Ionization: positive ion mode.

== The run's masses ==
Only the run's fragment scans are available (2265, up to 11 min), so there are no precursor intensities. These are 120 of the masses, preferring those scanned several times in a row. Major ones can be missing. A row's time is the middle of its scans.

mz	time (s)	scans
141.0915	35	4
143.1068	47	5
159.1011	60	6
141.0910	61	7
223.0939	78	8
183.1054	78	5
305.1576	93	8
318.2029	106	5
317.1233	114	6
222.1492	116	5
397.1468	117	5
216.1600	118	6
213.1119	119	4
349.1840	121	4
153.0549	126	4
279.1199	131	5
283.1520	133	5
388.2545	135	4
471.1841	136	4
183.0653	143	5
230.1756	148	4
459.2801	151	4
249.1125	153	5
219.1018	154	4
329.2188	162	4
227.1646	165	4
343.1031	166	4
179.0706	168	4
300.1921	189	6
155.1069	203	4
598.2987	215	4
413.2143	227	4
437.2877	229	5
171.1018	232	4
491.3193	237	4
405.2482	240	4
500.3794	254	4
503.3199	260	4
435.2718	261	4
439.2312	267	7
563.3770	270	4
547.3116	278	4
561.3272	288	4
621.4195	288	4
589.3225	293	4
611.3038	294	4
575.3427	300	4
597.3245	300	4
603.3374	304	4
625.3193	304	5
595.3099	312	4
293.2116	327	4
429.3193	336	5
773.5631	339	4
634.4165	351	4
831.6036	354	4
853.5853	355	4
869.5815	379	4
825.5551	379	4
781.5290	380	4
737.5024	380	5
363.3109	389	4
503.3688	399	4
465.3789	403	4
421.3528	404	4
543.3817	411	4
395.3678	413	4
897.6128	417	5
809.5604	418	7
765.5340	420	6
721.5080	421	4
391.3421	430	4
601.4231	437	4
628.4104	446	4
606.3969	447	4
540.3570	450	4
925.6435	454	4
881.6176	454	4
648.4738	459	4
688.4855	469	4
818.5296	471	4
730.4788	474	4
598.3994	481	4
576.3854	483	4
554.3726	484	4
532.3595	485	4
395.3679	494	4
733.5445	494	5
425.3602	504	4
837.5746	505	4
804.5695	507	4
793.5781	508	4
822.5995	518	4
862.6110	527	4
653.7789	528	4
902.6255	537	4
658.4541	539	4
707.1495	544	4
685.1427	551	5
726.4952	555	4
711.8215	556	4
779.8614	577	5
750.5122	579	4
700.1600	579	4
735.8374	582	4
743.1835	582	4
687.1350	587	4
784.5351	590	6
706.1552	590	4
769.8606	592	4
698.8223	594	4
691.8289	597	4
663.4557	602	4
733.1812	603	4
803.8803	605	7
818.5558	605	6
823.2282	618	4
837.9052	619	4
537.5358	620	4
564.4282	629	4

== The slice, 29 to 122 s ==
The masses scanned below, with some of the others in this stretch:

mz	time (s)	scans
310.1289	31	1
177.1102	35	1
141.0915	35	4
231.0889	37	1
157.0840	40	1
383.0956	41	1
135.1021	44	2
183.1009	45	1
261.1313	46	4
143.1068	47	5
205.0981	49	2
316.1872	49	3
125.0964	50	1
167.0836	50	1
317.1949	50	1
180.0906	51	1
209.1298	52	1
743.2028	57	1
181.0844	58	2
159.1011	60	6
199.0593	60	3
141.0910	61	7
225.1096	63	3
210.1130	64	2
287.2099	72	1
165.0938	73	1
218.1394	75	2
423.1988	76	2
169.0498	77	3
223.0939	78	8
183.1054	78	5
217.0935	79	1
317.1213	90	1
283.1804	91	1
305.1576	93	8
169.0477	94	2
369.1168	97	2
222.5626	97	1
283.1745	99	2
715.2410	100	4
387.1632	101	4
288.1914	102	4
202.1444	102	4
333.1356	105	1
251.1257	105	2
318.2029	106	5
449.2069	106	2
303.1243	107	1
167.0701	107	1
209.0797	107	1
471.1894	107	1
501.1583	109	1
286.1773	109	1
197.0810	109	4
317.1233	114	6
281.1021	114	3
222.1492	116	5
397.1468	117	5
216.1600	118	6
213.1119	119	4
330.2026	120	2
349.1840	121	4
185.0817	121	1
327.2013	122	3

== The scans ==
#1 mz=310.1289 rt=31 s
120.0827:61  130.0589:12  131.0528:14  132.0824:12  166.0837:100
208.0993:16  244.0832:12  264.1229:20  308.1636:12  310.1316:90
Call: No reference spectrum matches. No confident formula. Precursor loses CH2O2 to 264.1229.

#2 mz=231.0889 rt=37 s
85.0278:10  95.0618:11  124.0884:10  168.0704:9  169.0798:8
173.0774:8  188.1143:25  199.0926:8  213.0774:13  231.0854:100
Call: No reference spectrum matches. No confident formula. Precursor loses H2O to 213.0774. Fragments with one fitting formula: 85.0278 C4H5O2+.

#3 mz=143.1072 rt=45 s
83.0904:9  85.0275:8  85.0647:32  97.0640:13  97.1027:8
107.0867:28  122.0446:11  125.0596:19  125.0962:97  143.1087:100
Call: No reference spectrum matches. Candidate ion formulas, none certain: C8H15O2+, score 0.84. Top candidate: [M+H]+ of C8H14O2. Assuming C8H15O2+: fragment formulas: 125.0962 C8H13O+, 97.0640 C6H9O+, 85.0647 C5H9O+, 85.0275 C4H5O2+. Precursor loses H2O to 125.0962, 2 H2O to 107.0867.

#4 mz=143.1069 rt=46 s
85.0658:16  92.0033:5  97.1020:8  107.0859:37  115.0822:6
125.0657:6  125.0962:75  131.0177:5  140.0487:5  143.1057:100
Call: Ion C8H15O2+, likely [M+H]+ of C8H14O2; structure open. This scan alone may not settle the call.
Assigned peaks: 143.1057 C8H15O2+ (precursor); 125.0962 C8H13O+; 107.0859 C8H11+; 97.1020 C7H13+; 85.0658 C5H9O+

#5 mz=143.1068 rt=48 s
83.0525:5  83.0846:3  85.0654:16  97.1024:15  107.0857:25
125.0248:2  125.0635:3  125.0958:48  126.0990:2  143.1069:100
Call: Ion C8H15O2+, likely [M+H]+ of C8H14O2; structure open. This scan alone may not settle the call.
Candidates for C8H14O2 [M+H]+, with the chance of each: gamma-Octanolactone, CCCCC1CCC(=O)O1: 0.09; 3,6-Octanedione, CCC(=O)CCC(=O)CC: 0.04; 6-methylheptane-2,5-dione, CC(=O)CCC(=O)C(C)C: 0.03; 3-methylheptane-2,6-dione, CC(=O)CCC(C)C(C)=O: 0.03; 2,5-Octanedione, CCCC(=O)CCC(C)=O: 0.03; not listed: 0.78
Assigned peaks: 143.1069 C8H15O2+ (precursor); 125.0958 C8H13O+; 107.0857 C8H11+; 85.0654 C5H9O+; 83.0846 C6H11+

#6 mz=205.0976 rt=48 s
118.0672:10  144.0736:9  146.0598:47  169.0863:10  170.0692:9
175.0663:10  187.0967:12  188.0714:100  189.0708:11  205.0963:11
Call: Ion C11H13N2O2+, likely [M+H]+ of C11H12N2O2; structure open.
Candidates for C11H12N2O2 [M+H]+, with the chance of each: 2-(1H-indol-3-ylmethylamino)acetic acid, O=C(O)CNCc1c[nH]c2ccccc12: 0.13; Tryptophan, NC(Cc1c[nH]c2ccccc12)C(=O)O: 0.10; not listed: 0.77
Assigned peaks: 205.0963 C11H13N2O2+ (precursor); 188.0714 C11H10NO2+; 146.0598 C9H8NO+

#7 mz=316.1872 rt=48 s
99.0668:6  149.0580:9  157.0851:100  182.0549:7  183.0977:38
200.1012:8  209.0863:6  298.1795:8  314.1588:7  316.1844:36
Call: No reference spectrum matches. Candidate ion formulas, none certain: C14H26N3O5+, score 0.13.

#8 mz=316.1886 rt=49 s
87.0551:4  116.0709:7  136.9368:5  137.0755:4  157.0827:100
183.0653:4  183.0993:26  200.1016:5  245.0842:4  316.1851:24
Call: Ion formula probably C17H27NNaO3+.
Assigned peaks: 316.1851 C17H27NNaO3+ (precursor); 183.0993 C8H16NaO3+; 157.0827 C6H14NaO3+; 116.0709 C5H10NO2+

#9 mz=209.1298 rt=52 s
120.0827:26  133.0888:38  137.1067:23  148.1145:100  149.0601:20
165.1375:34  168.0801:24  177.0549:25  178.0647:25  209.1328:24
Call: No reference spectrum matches. No confident formula. Fragments with one fitting formula: 137.1067 C8H13N2+.

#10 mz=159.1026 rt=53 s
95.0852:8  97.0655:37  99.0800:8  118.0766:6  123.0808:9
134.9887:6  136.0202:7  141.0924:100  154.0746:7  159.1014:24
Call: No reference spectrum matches. No confident formula. Precursor loses H2O to 141.0924. Fragments with one fitting formula: 97.0655 C6H9O+, 95.0852 C7H11+.

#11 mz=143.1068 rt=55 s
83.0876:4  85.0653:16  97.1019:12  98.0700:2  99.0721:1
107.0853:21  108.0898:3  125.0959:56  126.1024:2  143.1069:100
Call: Ion C8H15O2+, likely [M+H]+ of C8H14O2; structure open.
Assigned peaks: 143.1069 C8H15O2+ (precursor); 125.0959 C8H13O+; 107.0853 C8H11+; 97.1019 C7H13+; 85.0653 C5H9O+

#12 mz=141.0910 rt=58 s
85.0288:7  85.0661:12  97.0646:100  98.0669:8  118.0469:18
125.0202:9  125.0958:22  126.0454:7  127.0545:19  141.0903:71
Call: The ion is C8H13O2+. This scan alone may not settle the call.
Assigned peaks: 141.0903 C8H13O2+ (precursor); 97.0646 C6H9O+; 85.0288 C4H5O2+

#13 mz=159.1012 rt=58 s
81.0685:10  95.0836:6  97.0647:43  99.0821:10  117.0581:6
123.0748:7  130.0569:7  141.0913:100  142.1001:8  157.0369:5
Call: Ion C8H15O3+, likely [M+H]+ of C8H14O3; structure open. This scan alone may not settle the call.
Assigned peaks: 141.0913 C8H13O2+; 97.0647 C6H9O+

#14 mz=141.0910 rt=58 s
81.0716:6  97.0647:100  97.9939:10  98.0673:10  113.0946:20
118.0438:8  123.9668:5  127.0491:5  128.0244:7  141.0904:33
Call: The ion is C8H13O2+. This scan alone may not settle the call.
Assigned peaks: 141.0904 C8H13O2+ (precursor); 97.0647 C6H9O+

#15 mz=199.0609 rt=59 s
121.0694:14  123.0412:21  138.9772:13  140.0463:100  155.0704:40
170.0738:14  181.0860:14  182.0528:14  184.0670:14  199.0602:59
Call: [M+H]+ of C9H10O5; best candidate, uncertain: Syringic acid, COc1cc(C(=O)O)cc(OC)c1O. Class: Benzene and substituted derivatives.
Candidates for C9H10O5 [M+H]+, with the chance of each: Syringic acid, COc1cc(C(=O)O)cc(OC)c1O: 0.58; 3-Hydroxy-4,5-dimethoxybenzoic acid, COc1cc(C(=O)O)cc(O)c1OC: 0.19; not listed: 0.23
Assigned peaks: 199.0602 C9H11O5+ (precursor); 155.0704 C8H11O3+; 140.0463 C7H8O3+•

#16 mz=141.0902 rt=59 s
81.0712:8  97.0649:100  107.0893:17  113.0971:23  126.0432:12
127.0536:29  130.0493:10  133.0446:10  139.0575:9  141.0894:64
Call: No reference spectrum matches. No confident formula. Fragments with one fitting formula: 97.0649 C6H9O+.

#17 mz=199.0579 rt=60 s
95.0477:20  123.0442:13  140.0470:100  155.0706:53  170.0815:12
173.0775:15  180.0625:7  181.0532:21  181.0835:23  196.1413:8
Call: Likely Syringic acid, COc1cc(C(=O)O)cc(OC)c1O or a close isomer (C9H10O5, [M+H]+).
Candidates for C9H10O5 [M+H]+, with the chance of each: Syringic acid, COc1cc(C(=O)O)cc(OC)c1O: 0.20; 3-Hydroxy-4,5-dimethoxybenzoic acid, COc1cc(C(=O)O)cc(O)c1OC: 0.12; not listed: 0.68
Assigned peaks: 155.0706 C8H11O3+; 140.0470 C7H8O3+•; 123.0442 C7H7O2+

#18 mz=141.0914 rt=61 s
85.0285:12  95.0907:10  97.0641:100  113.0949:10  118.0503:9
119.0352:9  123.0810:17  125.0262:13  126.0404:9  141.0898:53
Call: The ion is C8H13O2+. This scan alone may not settle the call.
Candidates for C8H12O2 [M+H]+, with the chance of each: Dimedone, CC1(C)CC(=O)CC(=O)C1: 0.13; not listed: 0.87
Assigned peaks: 141.0898 C8H13O2+ (precursor); 123.0810 C8H11O+; 97.0641 C6H9O+; 85.0285 C4H5O2+

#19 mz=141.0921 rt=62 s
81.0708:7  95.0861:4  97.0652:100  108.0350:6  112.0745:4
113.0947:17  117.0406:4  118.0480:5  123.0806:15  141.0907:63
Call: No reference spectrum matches. No confident formula. Precursor loses H2O to 123.0806. Fragments with one fitting formula: 123.0806 C8H11O+, 97.0652 C6H9O+.

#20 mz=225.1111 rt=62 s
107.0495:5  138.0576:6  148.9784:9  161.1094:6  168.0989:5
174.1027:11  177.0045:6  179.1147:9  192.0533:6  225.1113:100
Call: Ion formula probably C12H17O4+. This scan alone may not settle the call.

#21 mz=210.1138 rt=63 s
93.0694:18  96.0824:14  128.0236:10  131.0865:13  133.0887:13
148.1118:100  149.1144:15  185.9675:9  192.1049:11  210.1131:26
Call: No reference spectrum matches. No confident formula. Fragments with one fitting formula: 148.1118 C10H14N+, 93.0694 C7H9+.

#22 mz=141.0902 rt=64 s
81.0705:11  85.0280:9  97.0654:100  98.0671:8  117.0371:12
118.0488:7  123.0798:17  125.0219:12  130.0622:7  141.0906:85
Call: The ion is C8H13O2+. This scan alone may not settle the call.
Assigned peaks: 141.0906 C8H13O2+ (precursor); 123.0798 C8H11O+; 97.0654 C6H9O+; 85.0280 C4H5O2+; 81.0705 C6H9+

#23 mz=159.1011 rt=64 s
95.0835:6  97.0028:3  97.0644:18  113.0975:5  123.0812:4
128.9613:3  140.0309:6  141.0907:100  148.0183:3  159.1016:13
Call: Ion C8H15O3+, likely [M+H]+ of C8H14O3; structure open. This scan alone may not settle the call.
Assigned peaks: 159.1016 C8H15O3+ (precursor); 141.0907 C8H13O2+; 123.0812 C8H11O+; 97.0644 C6H9O+

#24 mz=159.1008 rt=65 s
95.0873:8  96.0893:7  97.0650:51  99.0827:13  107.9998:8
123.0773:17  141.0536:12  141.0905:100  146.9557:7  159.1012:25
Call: Ion C8H15O3+, likely [M+H]+ of C8H14O3; structure open. This scan alone may not settle the call.
Assigned peaks: 159.1012 C8H15O3+ (precursor); 141.0905 C8H13O2+; 97.0650 C6H9O+

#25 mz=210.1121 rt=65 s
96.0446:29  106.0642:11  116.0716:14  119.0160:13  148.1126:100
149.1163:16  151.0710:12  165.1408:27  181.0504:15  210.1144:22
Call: Ion C11H16NO3+, likely [M+H]+ of C11H15NO3; structure open.
Assigned peaks: 210.1144 C11H16NO3+ (precursor); 148.1126 C10H14N+; 106.0642 C7H8N+; 96.0446 C5H6NO+

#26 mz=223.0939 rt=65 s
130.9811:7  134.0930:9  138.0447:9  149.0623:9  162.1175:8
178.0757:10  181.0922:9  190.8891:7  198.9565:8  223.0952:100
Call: Ion formula probably C10H16NaO4+. This scan alone may not settle the call.

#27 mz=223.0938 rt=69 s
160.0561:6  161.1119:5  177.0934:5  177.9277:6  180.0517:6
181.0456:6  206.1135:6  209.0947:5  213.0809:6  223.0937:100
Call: Ion formula probably C10H16NaO4+. This scan alone may not settle the call.

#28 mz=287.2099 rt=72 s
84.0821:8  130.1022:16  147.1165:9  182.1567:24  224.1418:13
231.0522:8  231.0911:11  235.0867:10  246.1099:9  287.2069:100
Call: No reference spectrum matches. No confident formula. Fragments with one fitting formula: 147.1165 C11H15+.

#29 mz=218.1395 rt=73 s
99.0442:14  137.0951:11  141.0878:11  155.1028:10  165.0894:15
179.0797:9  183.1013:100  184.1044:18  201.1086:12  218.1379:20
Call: Ion C10H20NO4+, likely [M+NH4]+ of C10H16O4; structure open. This scan alone may not settle the call.
Candidates for C10H16O4 [M+NH4]+, with the chance of each: 6,9-dioxo-decanoic acid, CC(=O)CCC(=O)CCCCC(=O)O: 0.05; 2-[1-(carboxymethyl)cyclohexyl]acetic acid, O=C(O)CC1(CC(=O)O)CCCCC1: 0.03; CC12CCC3(C)C(C)(OOC3(C)O1)O2: 0.03; not listed: 0.89
Assigned peaks: 218.1379 C10H20NO4+ (precursor); 183.1013 C10H15O3+; 137.0951 C9H13O+; 99.0442 C5H7O2+

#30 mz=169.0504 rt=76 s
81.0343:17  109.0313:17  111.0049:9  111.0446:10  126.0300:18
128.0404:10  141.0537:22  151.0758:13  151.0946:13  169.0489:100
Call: Ion formula probably C8H9O4+. This scan alone may not settle the call.

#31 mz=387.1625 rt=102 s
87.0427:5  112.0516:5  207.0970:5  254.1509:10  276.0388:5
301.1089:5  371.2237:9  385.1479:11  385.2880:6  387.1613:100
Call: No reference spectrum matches. No confident formula.

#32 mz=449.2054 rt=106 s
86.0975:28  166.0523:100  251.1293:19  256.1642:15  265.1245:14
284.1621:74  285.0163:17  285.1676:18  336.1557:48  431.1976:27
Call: Ion C18H33N4O7S+, likely [M+H]+ of C18H32N4O7S; structure open. Class: Polypeptides. This scan alone may not settle the call.
Assigned peaks: 431.1976 C18H31N4O6S+; 336.1557 C16H22N3O5+; 251.1293 C15H15N4+

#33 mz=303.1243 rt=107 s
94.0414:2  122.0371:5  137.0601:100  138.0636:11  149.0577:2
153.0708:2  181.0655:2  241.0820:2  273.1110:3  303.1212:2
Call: Ion C17H19O5+, likely [M+H]+ of C17H18O5; structure open.
Assigned peaks: 303.1212 C17H19O5+ (precursor); 137.0601 C8H9O2+

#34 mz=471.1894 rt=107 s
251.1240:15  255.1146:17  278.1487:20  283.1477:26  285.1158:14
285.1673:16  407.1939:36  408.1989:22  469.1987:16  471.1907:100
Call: Elutes with scan 32, and together they fit one molecule, C18H32N4O7S, as [M+H]+ there and [M+Na]+ here. That would make the ion C18H32N4NaO7S+.
Assigned peaks: 471.1907 C18H32N4NaO7S+ (precursor); 408.1989 C17H29N4NaO6+•; 251.1240 C9H19N2O6+

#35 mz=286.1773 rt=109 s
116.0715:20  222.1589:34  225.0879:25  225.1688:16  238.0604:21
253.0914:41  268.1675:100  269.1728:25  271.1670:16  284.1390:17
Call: Ion formula probably C16H25NNaO2+.

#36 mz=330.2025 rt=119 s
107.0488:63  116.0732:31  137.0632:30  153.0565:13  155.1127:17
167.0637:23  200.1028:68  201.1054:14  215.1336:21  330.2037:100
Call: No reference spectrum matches. No confident formula.

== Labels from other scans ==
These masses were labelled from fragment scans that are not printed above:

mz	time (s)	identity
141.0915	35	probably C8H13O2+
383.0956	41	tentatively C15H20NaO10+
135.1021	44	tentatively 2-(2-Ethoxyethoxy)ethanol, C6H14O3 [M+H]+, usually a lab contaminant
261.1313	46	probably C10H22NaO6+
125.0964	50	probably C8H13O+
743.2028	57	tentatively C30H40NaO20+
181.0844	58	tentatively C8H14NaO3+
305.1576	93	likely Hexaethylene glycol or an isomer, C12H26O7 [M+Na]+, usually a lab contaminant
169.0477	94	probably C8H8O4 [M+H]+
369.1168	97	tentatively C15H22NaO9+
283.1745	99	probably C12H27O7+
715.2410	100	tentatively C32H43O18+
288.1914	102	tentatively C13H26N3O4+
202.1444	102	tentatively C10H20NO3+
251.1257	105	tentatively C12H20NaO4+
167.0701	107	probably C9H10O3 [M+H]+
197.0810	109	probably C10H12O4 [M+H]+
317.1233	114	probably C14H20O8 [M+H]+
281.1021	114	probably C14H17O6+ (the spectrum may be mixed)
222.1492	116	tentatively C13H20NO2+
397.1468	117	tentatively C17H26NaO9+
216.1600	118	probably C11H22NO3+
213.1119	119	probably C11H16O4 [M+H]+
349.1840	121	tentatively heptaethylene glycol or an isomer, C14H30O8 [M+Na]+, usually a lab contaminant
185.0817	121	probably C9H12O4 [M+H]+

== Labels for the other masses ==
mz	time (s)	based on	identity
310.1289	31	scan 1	unassigned
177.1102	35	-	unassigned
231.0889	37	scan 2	unassigned
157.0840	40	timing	probably [M+Na]+ of the molecule that gives 135.1021 (tentatively 2-(2-Ethoxyethoxy)ethanol), usually a lab contaminant
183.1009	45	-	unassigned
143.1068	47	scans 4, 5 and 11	probably C8H14O2 [M+H]+
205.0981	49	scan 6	probably C11H12N2O2 [M+H]+
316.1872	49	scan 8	tentatively C17H27NNaO3+
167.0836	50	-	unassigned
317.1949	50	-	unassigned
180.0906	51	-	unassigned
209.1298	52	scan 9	unassigned
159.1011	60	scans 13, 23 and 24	probably C8H14O3 [M+H]+
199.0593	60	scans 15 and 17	likely Syringic acid or an isomer, C9H10O5 [M+H]+
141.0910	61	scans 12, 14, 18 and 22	probably C8H13O2+
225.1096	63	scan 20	tentatively C12H17O4+
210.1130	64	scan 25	probably C11H15NO3 [M+H]+
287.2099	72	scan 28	unassigned
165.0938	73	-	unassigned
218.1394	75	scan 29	probably C10H16O4 [M+NH4]+
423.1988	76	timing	probably [2M+Na]+ of the molecule that gives 218.1394 (C10H16O4)
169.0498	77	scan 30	tentatively C8H9O4+
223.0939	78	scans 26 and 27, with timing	probably [M+Na]+ of the molecule that gives 218.1394 (C10H16O4)
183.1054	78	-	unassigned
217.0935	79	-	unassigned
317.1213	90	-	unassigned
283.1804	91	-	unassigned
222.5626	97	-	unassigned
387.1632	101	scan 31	unassigned
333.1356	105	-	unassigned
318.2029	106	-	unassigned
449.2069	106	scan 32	probably C18H32N4O7S [M+H]+
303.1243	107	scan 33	probably C17H18O5 [M+H]+
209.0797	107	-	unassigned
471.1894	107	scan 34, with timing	probably [M+Na]+ of the molecule that gives 449.2069 (C18H32N4O7S)
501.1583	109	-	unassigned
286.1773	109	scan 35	tentatively C16H25NNaO2+
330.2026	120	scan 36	unassigned
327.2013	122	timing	probably [M+H]+ of the molecule that gives 349.1840 (tentatively heptaethylene glycol or an isomer), usually a lab contaminant

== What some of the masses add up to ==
- At 44 s, 2 masses probably come from one molecule, tentatively 2-(2-Ethoxyethoxy)ethanol (C6H14O3), usually a lab contaminant: 135.1021 [M+H]+ and 157.0840 [M+Na]+.
- At 75 s, 3 masses probably come from one molecule, C10H16O4: 218.1394 [M+NH4]+, 223.0939 [M+Na]+ and 423.1988 [2M+Na]+.
- At 106 s, 2 masses probably come from one molecule, C18H32N4O7S: 449.2069 [M+H]+ and 471.1894 [M+Na]+.
- At 121 s, 2 masses probably come from one molecule, tentatively heptaethylene glycol or an isomer (C14H30O8), usually a lab contaminant: 349.1840 [M+Na]+ and 327.2013 [M+H]+.